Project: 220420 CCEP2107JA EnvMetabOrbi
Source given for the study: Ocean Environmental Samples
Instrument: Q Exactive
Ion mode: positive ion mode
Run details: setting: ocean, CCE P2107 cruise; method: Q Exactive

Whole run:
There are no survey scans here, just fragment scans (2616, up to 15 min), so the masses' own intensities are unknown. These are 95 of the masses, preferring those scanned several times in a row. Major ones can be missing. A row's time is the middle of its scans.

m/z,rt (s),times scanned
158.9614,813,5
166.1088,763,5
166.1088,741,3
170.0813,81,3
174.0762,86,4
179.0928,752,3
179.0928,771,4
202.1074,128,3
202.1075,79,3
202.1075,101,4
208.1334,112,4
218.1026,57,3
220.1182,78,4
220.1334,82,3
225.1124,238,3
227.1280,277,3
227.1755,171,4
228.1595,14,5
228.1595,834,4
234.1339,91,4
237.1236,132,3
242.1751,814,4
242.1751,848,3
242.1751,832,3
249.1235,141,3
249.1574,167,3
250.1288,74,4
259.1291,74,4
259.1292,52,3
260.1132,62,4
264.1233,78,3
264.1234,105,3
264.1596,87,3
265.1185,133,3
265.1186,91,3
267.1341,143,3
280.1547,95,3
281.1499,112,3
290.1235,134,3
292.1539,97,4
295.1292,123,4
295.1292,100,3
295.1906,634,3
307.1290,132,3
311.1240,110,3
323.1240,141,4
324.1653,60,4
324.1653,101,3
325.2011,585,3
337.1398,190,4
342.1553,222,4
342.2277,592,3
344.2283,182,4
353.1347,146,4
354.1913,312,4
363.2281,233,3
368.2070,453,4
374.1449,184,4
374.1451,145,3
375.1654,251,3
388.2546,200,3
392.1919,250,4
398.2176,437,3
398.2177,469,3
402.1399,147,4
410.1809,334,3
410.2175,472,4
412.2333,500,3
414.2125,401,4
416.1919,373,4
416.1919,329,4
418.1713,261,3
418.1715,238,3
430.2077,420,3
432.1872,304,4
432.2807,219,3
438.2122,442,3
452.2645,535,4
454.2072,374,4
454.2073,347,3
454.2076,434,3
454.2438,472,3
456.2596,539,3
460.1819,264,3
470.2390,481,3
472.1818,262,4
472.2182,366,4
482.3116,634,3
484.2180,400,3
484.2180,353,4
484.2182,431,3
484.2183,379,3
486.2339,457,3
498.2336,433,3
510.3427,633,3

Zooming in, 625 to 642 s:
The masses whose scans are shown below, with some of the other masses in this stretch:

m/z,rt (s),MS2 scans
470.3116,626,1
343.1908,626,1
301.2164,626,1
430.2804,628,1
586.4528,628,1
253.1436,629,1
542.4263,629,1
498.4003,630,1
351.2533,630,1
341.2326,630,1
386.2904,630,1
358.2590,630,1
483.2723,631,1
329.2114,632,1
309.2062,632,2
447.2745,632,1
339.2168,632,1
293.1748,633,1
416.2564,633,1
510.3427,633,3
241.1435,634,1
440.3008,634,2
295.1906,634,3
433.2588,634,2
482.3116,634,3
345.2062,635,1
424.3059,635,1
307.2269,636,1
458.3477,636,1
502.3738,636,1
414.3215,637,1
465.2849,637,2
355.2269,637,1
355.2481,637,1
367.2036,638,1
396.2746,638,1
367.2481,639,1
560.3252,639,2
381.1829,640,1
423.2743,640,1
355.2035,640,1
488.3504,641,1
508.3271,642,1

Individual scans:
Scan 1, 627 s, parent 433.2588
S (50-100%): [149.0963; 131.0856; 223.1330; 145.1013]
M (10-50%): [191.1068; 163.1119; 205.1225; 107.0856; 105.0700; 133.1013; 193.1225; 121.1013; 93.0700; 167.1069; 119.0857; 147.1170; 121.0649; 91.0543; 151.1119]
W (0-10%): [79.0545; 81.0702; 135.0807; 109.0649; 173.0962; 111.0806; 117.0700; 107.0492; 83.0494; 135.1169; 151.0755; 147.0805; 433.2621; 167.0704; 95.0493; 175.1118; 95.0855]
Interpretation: Likely formula C25H36O6 ([M+H]+, ion C25H37O6+). Confidence 0.87.
Peak formulas, by exact mass:
- 79.0545 C6H7+
- 81.0702 C6H9+
- 83.0494 C5H7O+
- 91.0543 C7H7+
- 93.0700 C7H9+
- 95.0493 C6H7O+
- 105.0700 C8H9+
- 107.0492 C7H7O+
- 107.0856 C8H11+
- 109.0649 C7H9O+
- 111.0806 C7H11O+
- 117.0700 C9H9+
- 119.0857 C9H11+
- 121.0649 C8H9O+
- 121.1013 C9H13+
- 131.0856 C10H11+
- 135.0807 C9H11O+
- 135.1169 C10H15+
- 145.1013 C11H13+
- 147.0805 C10H11O+
- 147.1170 C11H15+
- 149.0963 C10H13O+
- 151.0755 C9H11O2+
- 151.1119 C10H15O+
- 163.1119 C11H15O+
- 167.0704 C9H11O3+
- 167.1069 C10H15O2+
- 173.0962 C12H13O+
- 175.1118 C12H15O+
- 191.1068 C12H15O2+
- 193.1225 C12H17O2+
- 205.1225 C13H17O2+
- 223.1330 C13H19O3+
- 433.2621 C25H37O6+ precursor

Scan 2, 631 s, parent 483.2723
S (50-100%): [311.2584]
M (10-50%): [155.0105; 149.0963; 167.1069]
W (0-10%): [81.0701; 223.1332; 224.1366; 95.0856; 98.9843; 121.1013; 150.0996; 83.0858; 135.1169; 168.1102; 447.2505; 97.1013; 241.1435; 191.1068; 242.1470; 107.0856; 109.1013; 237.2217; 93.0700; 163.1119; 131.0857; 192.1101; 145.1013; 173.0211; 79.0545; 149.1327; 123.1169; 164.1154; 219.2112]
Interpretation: Likely formula C22H43O9P ([M+H]+, ion C22H44O9P+). Confidence 0.94. Likely class: Glycerophospholipids.
Peak formulas, by exact mass:
- 81.0701 C6H9+
- 83.0858 C6H11+
- 93.0700 C7H9+
- 95.0856 C7H11+
- 97.1013 C7H13+
- 98.9843 H4O4P+
- 107.0856 C8H11+
- 109.1013 C8H13+
- 121.1013 C9H13+
- 135.1169 C10H15+
- 149.0963 C10H13O+
- 155.0105 C3H8O5P+
- 167.1069 C10H15O2+
- 191.1068 C12H15O2+
- 223.1332 C13H19O3+
- 237.2217 C16H29O+
- 241.1435 C13H21O4+
- 311.2584 C19H35O3+
- 447.2505 C22H40O7P+ (loss of 2 H2O)

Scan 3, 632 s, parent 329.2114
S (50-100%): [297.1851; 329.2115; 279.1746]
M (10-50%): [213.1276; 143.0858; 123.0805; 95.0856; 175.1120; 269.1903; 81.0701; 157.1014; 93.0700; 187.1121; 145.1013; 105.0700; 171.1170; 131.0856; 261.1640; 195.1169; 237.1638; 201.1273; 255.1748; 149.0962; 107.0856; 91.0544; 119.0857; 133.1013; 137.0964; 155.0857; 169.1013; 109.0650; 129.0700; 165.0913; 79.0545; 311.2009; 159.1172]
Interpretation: Ion formula C21H29O3+; adduct and structure open. Confidence 1.00.
Peak formulas, by exact mass:
- 79.0545 C6H7+
- 81.0701 C6H9+
- 91.0544 C7H7+
- 93.0700 C7H9+
- 95.0856 C7H11+
- 105.0700 C8H9+
- 107.0856 C8H11+
- 109.0650 C7H9O+
- 119.0857 C9H11+
- 123.0805 C8H11O+
- 129.0700 C10H9+
- 131.0856 C10H11+
- 137.0964 C9H13O+
- 143.0858 C11H11+
- 145.1013 C11H13+
- 149.0962 C10H13O+
- 155.0857 C12H11+
- 157.1014 C12H13+
- 159.1172 C12H15+
- 165.0913 C10H13O2+
- 169.1013 C13H13+
- 171.1170 C13H15+
- 175.1120 C12H15O+
- 187.1121 C13H15O+
- 195.1169 C15H15+
- 201.1273 C14H17O+
- 213.1276 C15H17O+
- 237.1638 C18H21+ (loss of C3H8O3)
- 255.1748 C18H23O+ (loss of C3H6O2)
- 261.1640 C20H21+
- 269.1903 C19H25O+ (loss of C2H4O2)
- 279.1746 C20H23O+
- 297.1851 C20H25O2+ (loss of CH4O)
- 311.2009 C21H27O2+ (loss of H2O)
- 329.2115 C21H29O3+ precursor

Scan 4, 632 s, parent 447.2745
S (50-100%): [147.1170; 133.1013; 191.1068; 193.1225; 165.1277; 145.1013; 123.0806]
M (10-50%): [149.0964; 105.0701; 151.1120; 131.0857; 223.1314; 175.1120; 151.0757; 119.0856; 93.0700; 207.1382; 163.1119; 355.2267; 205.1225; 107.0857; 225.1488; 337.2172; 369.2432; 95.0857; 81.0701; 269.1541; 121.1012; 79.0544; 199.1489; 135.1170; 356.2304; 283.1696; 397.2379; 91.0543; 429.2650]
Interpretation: Tentatively CCC=CCC1C(=O)CCC1CC(=O)OCCOC(=O)CC1CCC(=O)C1CC=CCC or a related isomer (C26H38O6, [M+H]+). Confidence 0.50.
Peak formulas, by exact mass:
- 79.0544 C6H7+
- 81.0701 C6H9+
- 91.0543 C7H7+
- 93.0700 C7H9+
- 95.0857 C7H11+
- 105.0701 C8H9+
- 107.0857 C8H11+
- 119.0856 C9H11+
- 121.1012 C9H13+
- 123.0806 C8H11O+
- 131.0857 C10H11+
- 135.1170 C10H15+
- 145.1013 C11H13+
- 147.1170 C11H15+
- 149.0964 C10H13O+
- 151.0757 C9H11O2+
- 151.1120 C10H15O+
- 163.1119 C11H15O+
- 165.1277 C11H17O+
- 175.1120 C12H15O+
- 191.1068 C12H15O2+
- 193.1225 C12H17O2+
- 199.1489 C15H19+
- 205.1225 C13H17O2+
- 207.1382 C13H19O2+
- 225.1488 C13H21O3+
- 269.1541 C18H21O2+
- 283.1696 C19H23O2+
- 337.2172 C23H29O2+
- 355.2267 C23H31O3+ (loss of C3H8O3)
- 369.2432 C24H33O3+ (loss of C2H6O3)
- 397.2379 C25H33O4+
- 429.2650 C26H37O5+ (loss of H2O)

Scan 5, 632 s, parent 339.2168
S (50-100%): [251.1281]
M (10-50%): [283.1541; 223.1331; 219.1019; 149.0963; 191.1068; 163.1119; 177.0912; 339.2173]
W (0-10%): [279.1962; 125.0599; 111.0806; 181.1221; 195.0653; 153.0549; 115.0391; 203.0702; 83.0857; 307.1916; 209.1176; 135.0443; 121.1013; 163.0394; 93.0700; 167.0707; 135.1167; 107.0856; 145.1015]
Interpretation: Ion formula C19H31O5+; adduct and structure open. Confidence 0.99.
Peak formulas, by exact mass:
- 111.0806 C7H11O+
- 115.0391 C5H7O3+
- 125.0599 C7H9O2+
- 149.0963 C10H13O+
- 153.0549 C8H9O3+
- 163.1119 C11H15O+
- 177.0912 C11H13O2+
- 181.1221 C11H17O2+
- 191.1068 C12H15O2+
- 195.0653 C10H11O4+
- 223.1331 C13H19O3+
- 251.1281 C14H19O4+ (loss of C5H12O)
- 279.1962 C17H27O3+ (loss of C2H4O2)
- 283.1541 C15H23O5+ (loss of C4H8)
- 339.2173 C19H31O5+ precursor

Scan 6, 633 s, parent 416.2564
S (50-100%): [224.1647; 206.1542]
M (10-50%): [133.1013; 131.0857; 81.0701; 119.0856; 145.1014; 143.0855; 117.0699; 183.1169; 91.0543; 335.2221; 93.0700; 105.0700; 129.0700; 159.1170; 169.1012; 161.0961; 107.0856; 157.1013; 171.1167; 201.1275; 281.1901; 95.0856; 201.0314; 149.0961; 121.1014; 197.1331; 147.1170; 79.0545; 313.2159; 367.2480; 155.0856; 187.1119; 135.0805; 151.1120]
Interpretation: Small ions: 171.1167 C13H15+, 169.1012 C13H13+, 159.1170 C12H15+, 157.1013 C12H13+, 155.0856 C12H11+, 151.1120 C10H15O+, 149.0961 C10H13O+, 147.1170 C11H15+, 145.1014 C11H13+, 143.0855 C11H11+, 135.0805 C9H11O+, 131.0857 C10H11+, 129.0700 C10H9+, 121.1014 C9H13+, 119.0856 C9H11+, 117.0699 C9H9+, 107.0856 C8H11+, 105.0700 C8H9+, 95.0856 C7H11+, 93.0700 C7H9+, 91.0543 C7H7+, 81.0701 C6H9+, 79.0545 C6H7+. Possible markers: 91.0543 (benzyl or tropylium). Candidate ion formulas, none certain: C21H39NO5P+, score 0.30.

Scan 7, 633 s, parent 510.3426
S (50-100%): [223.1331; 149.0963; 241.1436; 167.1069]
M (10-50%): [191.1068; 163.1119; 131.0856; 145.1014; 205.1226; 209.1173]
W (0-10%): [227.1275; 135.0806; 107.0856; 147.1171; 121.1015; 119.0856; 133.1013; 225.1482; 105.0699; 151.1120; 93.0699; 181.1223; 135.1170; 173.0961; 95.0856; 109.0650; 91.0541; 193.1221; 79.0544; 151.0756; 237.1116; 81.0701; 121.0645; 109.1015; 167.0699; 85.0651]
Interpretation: Likely formula C28H44O7 ([M+NH4]+, ion C28H48NO7+). Confidence 0.94.
Peak formulas, by exact mass:
- 105.0699 C8H9+
- 107.0856 C8H11+
- 119.0856 C9H11+
- 121.1015 C9H13+
- 131.0856 C10H11+
- 135.0806 C9H11O+
- 145.1014 C11H13+
- 147.1171 C11H15+
- 149.0963 C10H13O+
- 151.1120 C10H15O+
- 163.1119 C11H15O+
- 167.1069 C10H15O2+
- 191.1068 C12H15O2+
- 205.1226 C13H17O2+
- 209.1173 C12H17O3+
- 223.1331 C13H19O3+
- 225.1482 C13H21O3+
- 227.1275 C12H19O4+
- 241.1436 C13H21O4+

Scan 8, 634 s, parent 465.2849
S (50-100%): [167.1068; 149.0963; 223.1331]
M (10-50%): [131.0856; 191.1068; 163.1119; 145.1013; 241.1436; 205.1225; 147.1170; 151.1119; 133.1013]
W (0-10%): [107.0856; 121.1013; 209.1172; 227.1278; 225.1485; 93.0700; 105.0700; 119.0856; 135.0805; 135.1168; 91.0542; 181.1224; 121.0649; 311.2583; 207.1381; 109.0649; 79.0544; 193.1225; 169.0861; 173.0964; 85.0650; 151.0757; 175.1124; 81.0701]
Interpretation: Ion formula C26H41O7+; adduct and structure open. Confidence 0.97.
Peak formulas, by exact mass:
- 91.0542 C7H7+
- 93.0700 C7H9+
- 105.0700 C8H9+
- 107.0856 C8H11+
- 119.0856 C9H11+
- 121.0649 C8H9O+
- 121.1013 C9H13+
- 131.0856 C10H11+
- 135.0805 C9H11O+
- 135.1168 C10H15+
- 145.1013 C11H13+
- 147.1170 C11H15+
- 149.0963 C10H13O+
- 151.1119 C10H15O+
- 163.1119 C11H15O+
- 167.1068 C10H15O2+
- 181.1224 C11H17O2+
- 191.1068 C12H15O2+
- 205.1225 C13H17O2+
- 209.1172 C12H17O3+
- 223.1331 C13H19O3+
- 225.1485 C13H21O3+
- 227.1278 C12H19O4+
- 241.1436 C13H21O4+

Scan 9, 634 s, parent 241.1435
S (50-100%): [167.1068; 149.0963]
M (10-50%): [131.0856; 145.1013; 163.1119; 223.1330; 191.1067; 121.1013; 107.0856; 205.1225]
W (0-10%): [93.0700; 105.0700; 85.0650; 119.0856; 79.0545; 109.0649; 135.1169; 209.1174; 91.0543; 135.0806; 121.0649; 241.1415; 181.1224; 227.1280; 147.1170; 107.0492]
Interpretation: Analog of Methyl jasmonate (CCC=CCC1C(=O)CCC1CC(=O)OC); mass difference +15.9949, +O. (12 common, 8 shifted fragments) So [M+H]+ of C13H20O4. The link is tentative.
Peak formulas, by exact mass:
- 91.0543 C7H7+
- 93.0700 C7H9+
- 105.0700 C8H9+
- 107.0492 C7H7O+
- 107.0856 C8H11+
- 109.0649 C7H9O+
- 119.0856 C9H11+
- 121.0649 C8H9O+
- 121.1013 C9H13+
- 131.0856 C10H11+
- 135.0806 C9H11O+
- 147.1170 C11H15+ (loss of C2H6O4)
- 149.0963 C10H13O+ (loss of C3H8O3)
- 163.1119 C11H15O+ (loss of C2H6O3)
- 167.1068 C10H15O2+ (loss of C3H6O2)
- 181.1224 C11H17O2+ (loss of C2H4O2)
- 191.1067 C12H15O2+
- 209.1174 C12H17O3+ (loss of CH4O)
- 223.1330 C13H19O3+ (loss of H2O)
- 227.1280 C12H19O4+ (loss of CH2)
- 241.1415 C13H21O4+ precursor

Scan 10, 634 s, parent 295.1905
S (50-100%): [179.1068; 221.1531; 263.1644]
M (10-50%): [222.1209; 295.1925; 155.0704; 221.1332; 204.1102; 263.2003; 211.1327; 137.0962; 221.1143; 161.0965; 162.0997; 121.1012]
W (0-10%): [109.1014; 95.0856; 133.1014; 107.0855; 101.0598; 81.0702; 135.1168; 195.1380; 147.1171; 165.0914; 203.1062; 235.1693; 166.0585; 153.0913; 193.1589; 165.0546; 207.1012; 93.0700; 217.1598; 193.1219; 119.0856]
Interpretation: Likely formula C17H26O4 ([M+H]+, ion C17H27O4+). Confidence 0.76.
Peak formulas, by exact mass:
- 81.0702 C6H9+
- 93.0700 C7H9+
- 95.0856 C7H11+
- 101.0598 C5H9O2+
- 107.0855 C8H11+
- 109.1014 C8H13+
- 119.0856 C9H11+
- 121.1012 C9H13+
- 135.1168 C10H15+
- 137.0962 C9H13O+
- 147.1171 C11H15+
- 153.0913 C9H13O2+
- 155.0704 C8H11O3+
- 161.0965 C11H13O+
- 165.0546 C9H9O3+
- 165.0914 C10H13O2+
- 179.1068 C11H15O2+
- 193.1219 C12H17O2+
- 193.1589 C13H21O+
- 195.1380 C12H19O2+
- 207.1012 C12H15O3+ (loss of C5H12O)
- 211.1327 C12H19O3+ (loss of C5H8O)
- 217.1598 C15H21O+ (loss of C2H6O3)
- 221.1531 C14H21O2+ (loss of C3H6O2)
- 235.1693 C15H23O2+ (loss of C2H4O2)
- 263.1644 C16H23O3+ (loss of CH4O)
- 295.1925 C17H27O4+ precursor

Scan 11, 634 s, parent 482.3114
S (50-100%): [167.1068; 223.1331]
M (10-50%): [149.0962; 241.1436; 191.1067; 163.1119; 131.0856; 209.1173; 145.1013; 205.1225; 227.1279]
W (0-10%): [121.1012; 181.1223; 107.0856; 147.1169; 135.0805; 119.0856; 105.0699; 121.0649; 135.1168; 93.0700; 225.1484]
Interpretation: Likely formula C26H40O7 ([M+NH4]+, ion C26H44NO7+). Confidence 0.95.
Peak formulas, by exact mass:
- 121.1012 C9H13+
- 131.0856 C10H11+
- 145.1013 C11H13+
- 149.0962 C10H13O+
- 163.1119 C11H15O+
- 167.1068 C10H15O2+
- 191.1067 C12H15O2+
- 205.1225 C13H17O2+
- 209.1173 C12H17O3+
- 223.1331 C13H19O3+
- 227.1279 C12H19O4+
- 241.1436 C13H21O4+

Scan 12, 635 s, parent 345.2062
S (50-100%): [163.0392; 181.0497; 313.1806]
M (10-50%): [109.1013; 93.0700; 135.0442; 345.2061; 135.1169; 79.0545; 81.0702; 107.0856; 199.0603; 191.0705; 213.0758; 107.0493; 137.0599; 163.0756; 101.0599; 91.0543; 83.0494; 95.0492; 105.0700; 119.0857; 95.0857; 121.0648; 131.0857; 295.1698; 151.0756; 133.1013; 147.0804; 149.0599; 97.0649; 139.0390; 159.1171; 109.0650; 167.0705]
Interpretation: Ion formula C21H29O4+; adduct and structure open. Confidence 0.98.
Peak formulas, by exact mass:
- 79.0545 C6H7+
- 81.0702 C6H9+
- 83.0494 C5H7O+
- 91.0543 C7H7+
- 93.0700 C7H9+
- 95.0492 C6H7O+
- 95.0857 C7H11+
- 97.0649 C6H9O+
- 101.0599 C5H9O2+
- 105.0700 C8H9+
- 107.0493 C7H7O+
- 107.0856 C8H11+
- 109.0650 C7H9O+
- 109.1013 C8H13+
- 119.0857 C9H11+
- 121.0648 C8H9O+
- 131.0857 C10H11+
- 135.0442 C8H7O2+
- 135.1169 C10H15+
- 137.0599 C8H9O2+
- 139.0390 C7H7O3+
- 147.0804 C10H11O+
- 149.0599 C9H9O2+
- 151.0756 C9H11O2+
- 159.1171 C12H15+
- 163.0392 C9H7O3+
- 163.0756 C10H11O2+
- 167.0705 C9H11O3+
- 181.0497 C9H9O4+
- 191.0705 C11H11O3+
- 295.1698 C20H23O2+
- 313.1806 C20H25O3+ (loss of CH4O)
- 345.2061 C21H29O4+ precursor

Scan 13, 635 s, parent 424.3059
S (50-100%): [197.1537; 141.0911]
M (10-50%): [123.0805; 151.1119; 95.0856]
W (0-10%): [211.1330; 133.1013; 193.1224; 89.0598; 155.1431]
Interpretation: Likely formula C24H38O5 ([M+NH4]+, ion C24H42NO5+). Confidence 0.97.
Peak formulas, by exact mass:
- 95.0856 C7H11+
- 123.0805 C8H11O+
- 141.0911 C8H13O2+
- 151.1119 C10H15O+
- 197.1537 C12H21O2+
- 211.1330 C12H19O3+

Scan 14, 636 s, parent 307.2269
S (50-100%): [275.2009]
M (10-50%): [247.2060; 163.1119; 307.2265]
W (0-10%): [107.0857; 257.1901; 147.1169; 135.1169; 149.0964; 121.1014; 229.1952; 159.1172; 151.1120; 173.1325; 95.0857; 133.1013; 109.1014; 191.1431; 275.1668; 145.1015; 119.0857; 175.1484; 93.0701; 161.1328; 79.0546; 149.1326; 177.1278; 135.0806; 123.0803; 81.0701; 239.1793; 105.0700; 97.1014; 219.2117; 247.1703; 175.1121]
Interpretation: Likely formula C19H30O3 ([M+H]+, ion C19H31O3+). Confidence 0.92.
Peak formulas, by exact mass:
- 95.0857 C7H11+
- 107.0857 C8H11+
- 109.1014 C8H13+
- 121.1014 C9H13+
- 135.1169 C10H15+
- 147.1169 C11H15+
- 149.0964 C10H13O+
- 151.1120 C10H15O+
- 159.1172 C12H15+
- 163.1119 C11H15O+
- 173.1325 C13H17+
- 191.1431 C13H19O+
- 229.1952 C17H25+ (loss of C2H6O3)
- 247.2060 C17H27O+ (loss of C2H4O2)
- 257.1901 C18H25O+
- 275.2009 C18H27O2+ (loss of CH4O)
- 307.2265 C19H31O3+ precursor

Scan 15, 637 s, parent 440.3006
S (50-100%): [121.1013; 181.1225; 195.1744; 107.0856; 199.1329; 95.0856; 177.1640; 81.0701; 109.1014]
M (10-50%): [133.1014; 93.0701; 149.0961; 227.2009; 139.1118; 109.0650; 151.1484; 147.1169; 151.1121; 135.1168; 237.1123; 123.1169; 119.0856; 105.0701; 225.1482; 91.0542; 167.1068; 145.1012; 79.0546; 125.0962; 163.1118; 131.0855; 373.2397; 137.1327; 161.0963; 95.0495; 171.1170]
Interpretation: Likely formula C24H38O6 ([M+NH4]+, ion C24H42NO6+). Confidence 0.96.
Peak formulas, by exact mass:
- 79.0546 C6H7+
- 81.0701 C6H9+
- 91.0542 C7H7+
- 93.0701 C7H9+
- 95.0495 C6H7O+
- 95.0856 C7H11+
- 105.0701 C8H9+
- 107.0856 C8H11+
- 109.0650 C7H9O+
- 109.1014 C8H13+
- 119.0856 C9H11+
- 121.1013 C9H13+
- 123.1169 C9H15+
- 125.0962 C8H13O+
- 131.0855 C10H11+
- 135.1168 C10H15+
- 137.1327 C10H17+
- 139.1118 C9H15O+
- 145.1012 C11H13+
- 147.1169 C11H15+
- 149.0961 C10H13O+
- 151.1121 C10H15O+
- 151.1484 C11H19+
- 161.0963 C11H13O+
- 163.1118 C11H15O+
- 167.1068 C10H15O2+
- 171.1170 C13H15+
- 177.1640 C13H21+
- 181.1225 C11H17O2+
- 195.1744 C13H23O+
- 199.1329 C11H19O3+
- 225.1482 C13H21O3+
- 227.2009 C14H27O2+
- 237.1123 C13H17O4+

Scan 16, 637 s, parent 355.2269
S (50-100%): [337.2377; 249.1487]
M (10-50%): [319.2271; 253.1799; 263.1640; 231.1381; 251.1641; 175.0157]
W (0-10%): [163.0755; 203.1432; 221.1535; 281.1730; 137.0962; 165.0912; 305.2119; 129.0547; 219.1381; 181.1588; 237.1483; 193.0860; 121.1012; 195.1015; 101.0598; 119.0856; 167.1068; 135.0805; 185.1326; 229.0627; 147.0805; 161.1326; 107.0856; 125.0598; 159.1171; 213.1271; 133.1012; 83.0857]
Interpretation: Ion formula probably C23H31O3+.

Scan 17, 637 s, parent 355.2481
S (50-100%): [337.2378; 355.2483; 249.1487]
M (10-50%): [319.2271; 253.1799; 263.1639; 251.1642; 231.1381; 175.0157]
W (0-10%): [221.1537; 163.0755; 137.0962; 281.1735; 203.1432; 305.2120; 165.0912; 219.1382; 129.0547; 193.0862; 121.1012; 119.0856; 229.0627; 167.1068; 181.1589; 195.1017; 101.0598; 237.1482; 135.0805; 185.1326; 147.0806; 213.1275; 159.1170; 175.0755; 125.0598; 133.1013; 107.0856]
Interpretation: Likely formula C20H34O5 ([M+H]+, ion C20H35O5+). Confidence 0.77.
Peak formulas, by exact mass:
- 101.0598 C5H9O2+
- 119.0856 C9H11+
- 121.1012 C9H13+
- 129.0547 C6H9O3+
- 135.0805 C9H11O+
- 137.0962 C9H13O+
- 147.0806 C10H11O+
- 159.1170 C12H15+
- 163.0755 C10H11O2+
- 165.0912 C10H13O2+
- 167.1068 C10H15O2+
- 181.1589 C12H21O+
- 185.1326 C14H17+
- 193.0862 C11H13O3+
- 195.1017 C11H15O3+
- 221.1537 C14H21O2+
- 237.1482 C14H21O3+
- 251.1642 C15H23O3+
- 253.1799 C15H25O3+
- 305.2120 C19H29O3+
- 319.2271 C20H31O3+ (loss of 2 H2O)
- 337.2378 C20H33O4+ (loss of H2O)
- 355.2483 C20H35O5+ precursor

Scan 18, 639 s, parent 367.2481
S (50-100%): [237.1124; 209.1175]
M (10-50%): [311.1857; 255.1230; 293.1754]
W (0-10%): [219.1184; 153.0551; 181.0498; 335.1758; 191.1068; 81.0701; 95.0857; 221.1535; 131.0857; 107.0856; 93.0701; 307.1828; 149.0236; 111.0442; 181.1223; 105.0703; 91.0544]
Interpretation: Likely formula C21H34O5 ([M+H]+, ion C21H35O5+). Confidence 0.86.
Peak formulas, by exact mass:
- 153.0551 C8H9O3+
- 181.0498 C9H9O4+
- 209.1175 C12H17O3+
- 237.1124 C13H17O4+
- 255.1230 C13H19O5+
- 293.1754 C17H25O4+ (loss of C4H10O)
- 311.1857 C17H27O5+ (loss of C4H8)

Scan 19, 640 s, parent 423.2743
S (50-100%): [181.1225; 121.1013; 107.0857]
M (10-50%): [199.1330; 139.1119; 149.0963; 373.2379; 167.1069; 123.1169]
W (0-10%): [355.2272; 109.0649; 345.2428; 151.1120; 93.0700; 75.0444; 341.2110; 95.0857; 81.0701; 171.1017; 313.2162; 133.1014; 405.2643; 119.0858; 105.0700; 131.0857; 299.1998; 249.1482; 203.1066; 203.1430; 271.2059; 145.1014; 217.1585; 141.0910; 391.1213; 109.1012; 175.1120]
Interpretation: Ion formula C24H39O6+; adduct and structure open. Confidence 1.00.
Peak formulas, by exact mass:
- 75.0444 C3H7O2+
- 81.0701 C6H9+
- 93.0700 C7H9+
- 95.0857 C7H11+
- 105.0700 C8H9+
- 107.0857 C8H11+
- 109.0649 C7H9O+
- 119.0858 C9H11+
- 121.1013 C9H13+
- 123.1169 C9H15+
- 131.0857 C10H11+
- 139.1119 C9H15O+
- 149.0963 C10H13O+
- 151.1120 C10H15O+
- 167.1069 C10H15O2+
- 171.1017 C9H15O3+
- 181.1225 C11H17O2+
- 199.1330 C11H19O3+
- 203.1066 C13H15O2+
- 249.1482 C15H21O3+
- 313.2162 C21H29O2+
- 341.2110 C22H29O3+
- 345.2428 C22H33O3+ (loss of C2H6O3)
- 355.2272 C23H31O3+
- 373.2379 C23H33O4+
- 405.2643 C24H37O5+ (loss of H2O)

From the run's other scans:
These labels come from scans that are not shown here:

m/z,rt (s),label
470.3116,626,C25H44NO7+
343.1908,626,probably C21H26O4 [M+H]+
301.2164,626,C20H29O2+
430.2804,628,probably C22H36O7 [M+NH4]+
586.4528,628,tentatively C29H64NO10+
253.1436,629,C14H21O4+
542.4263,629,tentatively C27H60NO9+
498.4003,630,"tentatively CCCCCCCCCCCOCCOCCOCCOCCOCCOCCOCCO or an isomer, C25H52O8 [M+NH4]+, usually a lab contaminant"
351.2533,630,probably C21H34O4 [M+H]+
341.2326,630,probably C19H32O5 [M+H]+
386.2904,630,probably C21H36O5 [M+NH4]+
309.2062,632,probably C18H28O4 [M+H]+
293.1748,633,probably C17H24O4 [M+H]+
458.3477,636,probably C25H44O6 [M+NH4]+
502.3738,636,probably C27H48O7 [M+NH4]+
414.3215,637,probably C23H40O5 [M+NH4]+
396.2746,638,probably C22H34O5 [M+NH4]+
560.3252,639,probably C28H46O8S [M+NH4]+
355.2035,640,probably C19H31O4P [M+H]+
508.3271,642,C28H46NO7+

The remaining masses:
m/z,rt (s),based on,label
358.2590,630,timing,probably [M+NH4]+ of the molecule that gives 341.2326 (C19H32O5)
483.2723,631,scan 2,probably C22H43O9P [M+H]+
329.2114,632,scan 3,C21H29O3+
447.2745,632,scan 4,"tentatively CCC=CCC1C(=O)CCC1CC(=O)OCCOC(=O)CC1CCC(=O)C1CC=CCC or an isomer, C26H38O6 [M+H]+"
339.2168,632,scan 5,C19H31O5+
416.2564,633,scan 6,unassigned
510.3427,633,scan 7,probably C28H44O7 [M+NH4]+
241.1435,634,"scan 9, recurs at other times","probably C13H20O4 [M+H]+ (perhaps background, or a peak's tail)"
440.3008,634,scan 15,probably C24H38O6 [M+NH4]+
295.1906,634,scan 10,probably C17H26O4 [M+H]+
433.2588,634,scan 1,probably C25H36O6 [M+H]+
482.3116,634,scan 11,probably C26H40O7 [M+NH4]+
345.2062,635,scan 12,C21H29O4+
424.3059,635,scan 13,probably C24H38O5 [M+NH4]+
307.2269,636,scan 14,probably C19H30O3 [M+H]+
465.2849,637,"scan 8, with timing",probably [M+H]+ of the molecule that gives 482.3116 (C26H40O7)
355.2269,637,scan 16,tentatively C23H31O3+
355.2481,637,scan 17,probably C20H34O5 [M+H]+
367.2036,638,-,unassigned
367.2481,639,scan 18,probably C21H34O5 [M+H]+
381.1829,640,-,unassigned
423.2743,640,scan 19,C24H39O6+
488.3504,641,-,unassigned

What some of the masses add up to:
- At 630 s, 2 masses probably come from one molecule, C19H32O5: 341.2326 [M+H]+ and 358.2590 [M+NH4]+.
- At 634 s, 2 masses probably come from one molecule, C26H40O7: 482.3116 [M+NH4]+ and 465.2849 [M+H]+.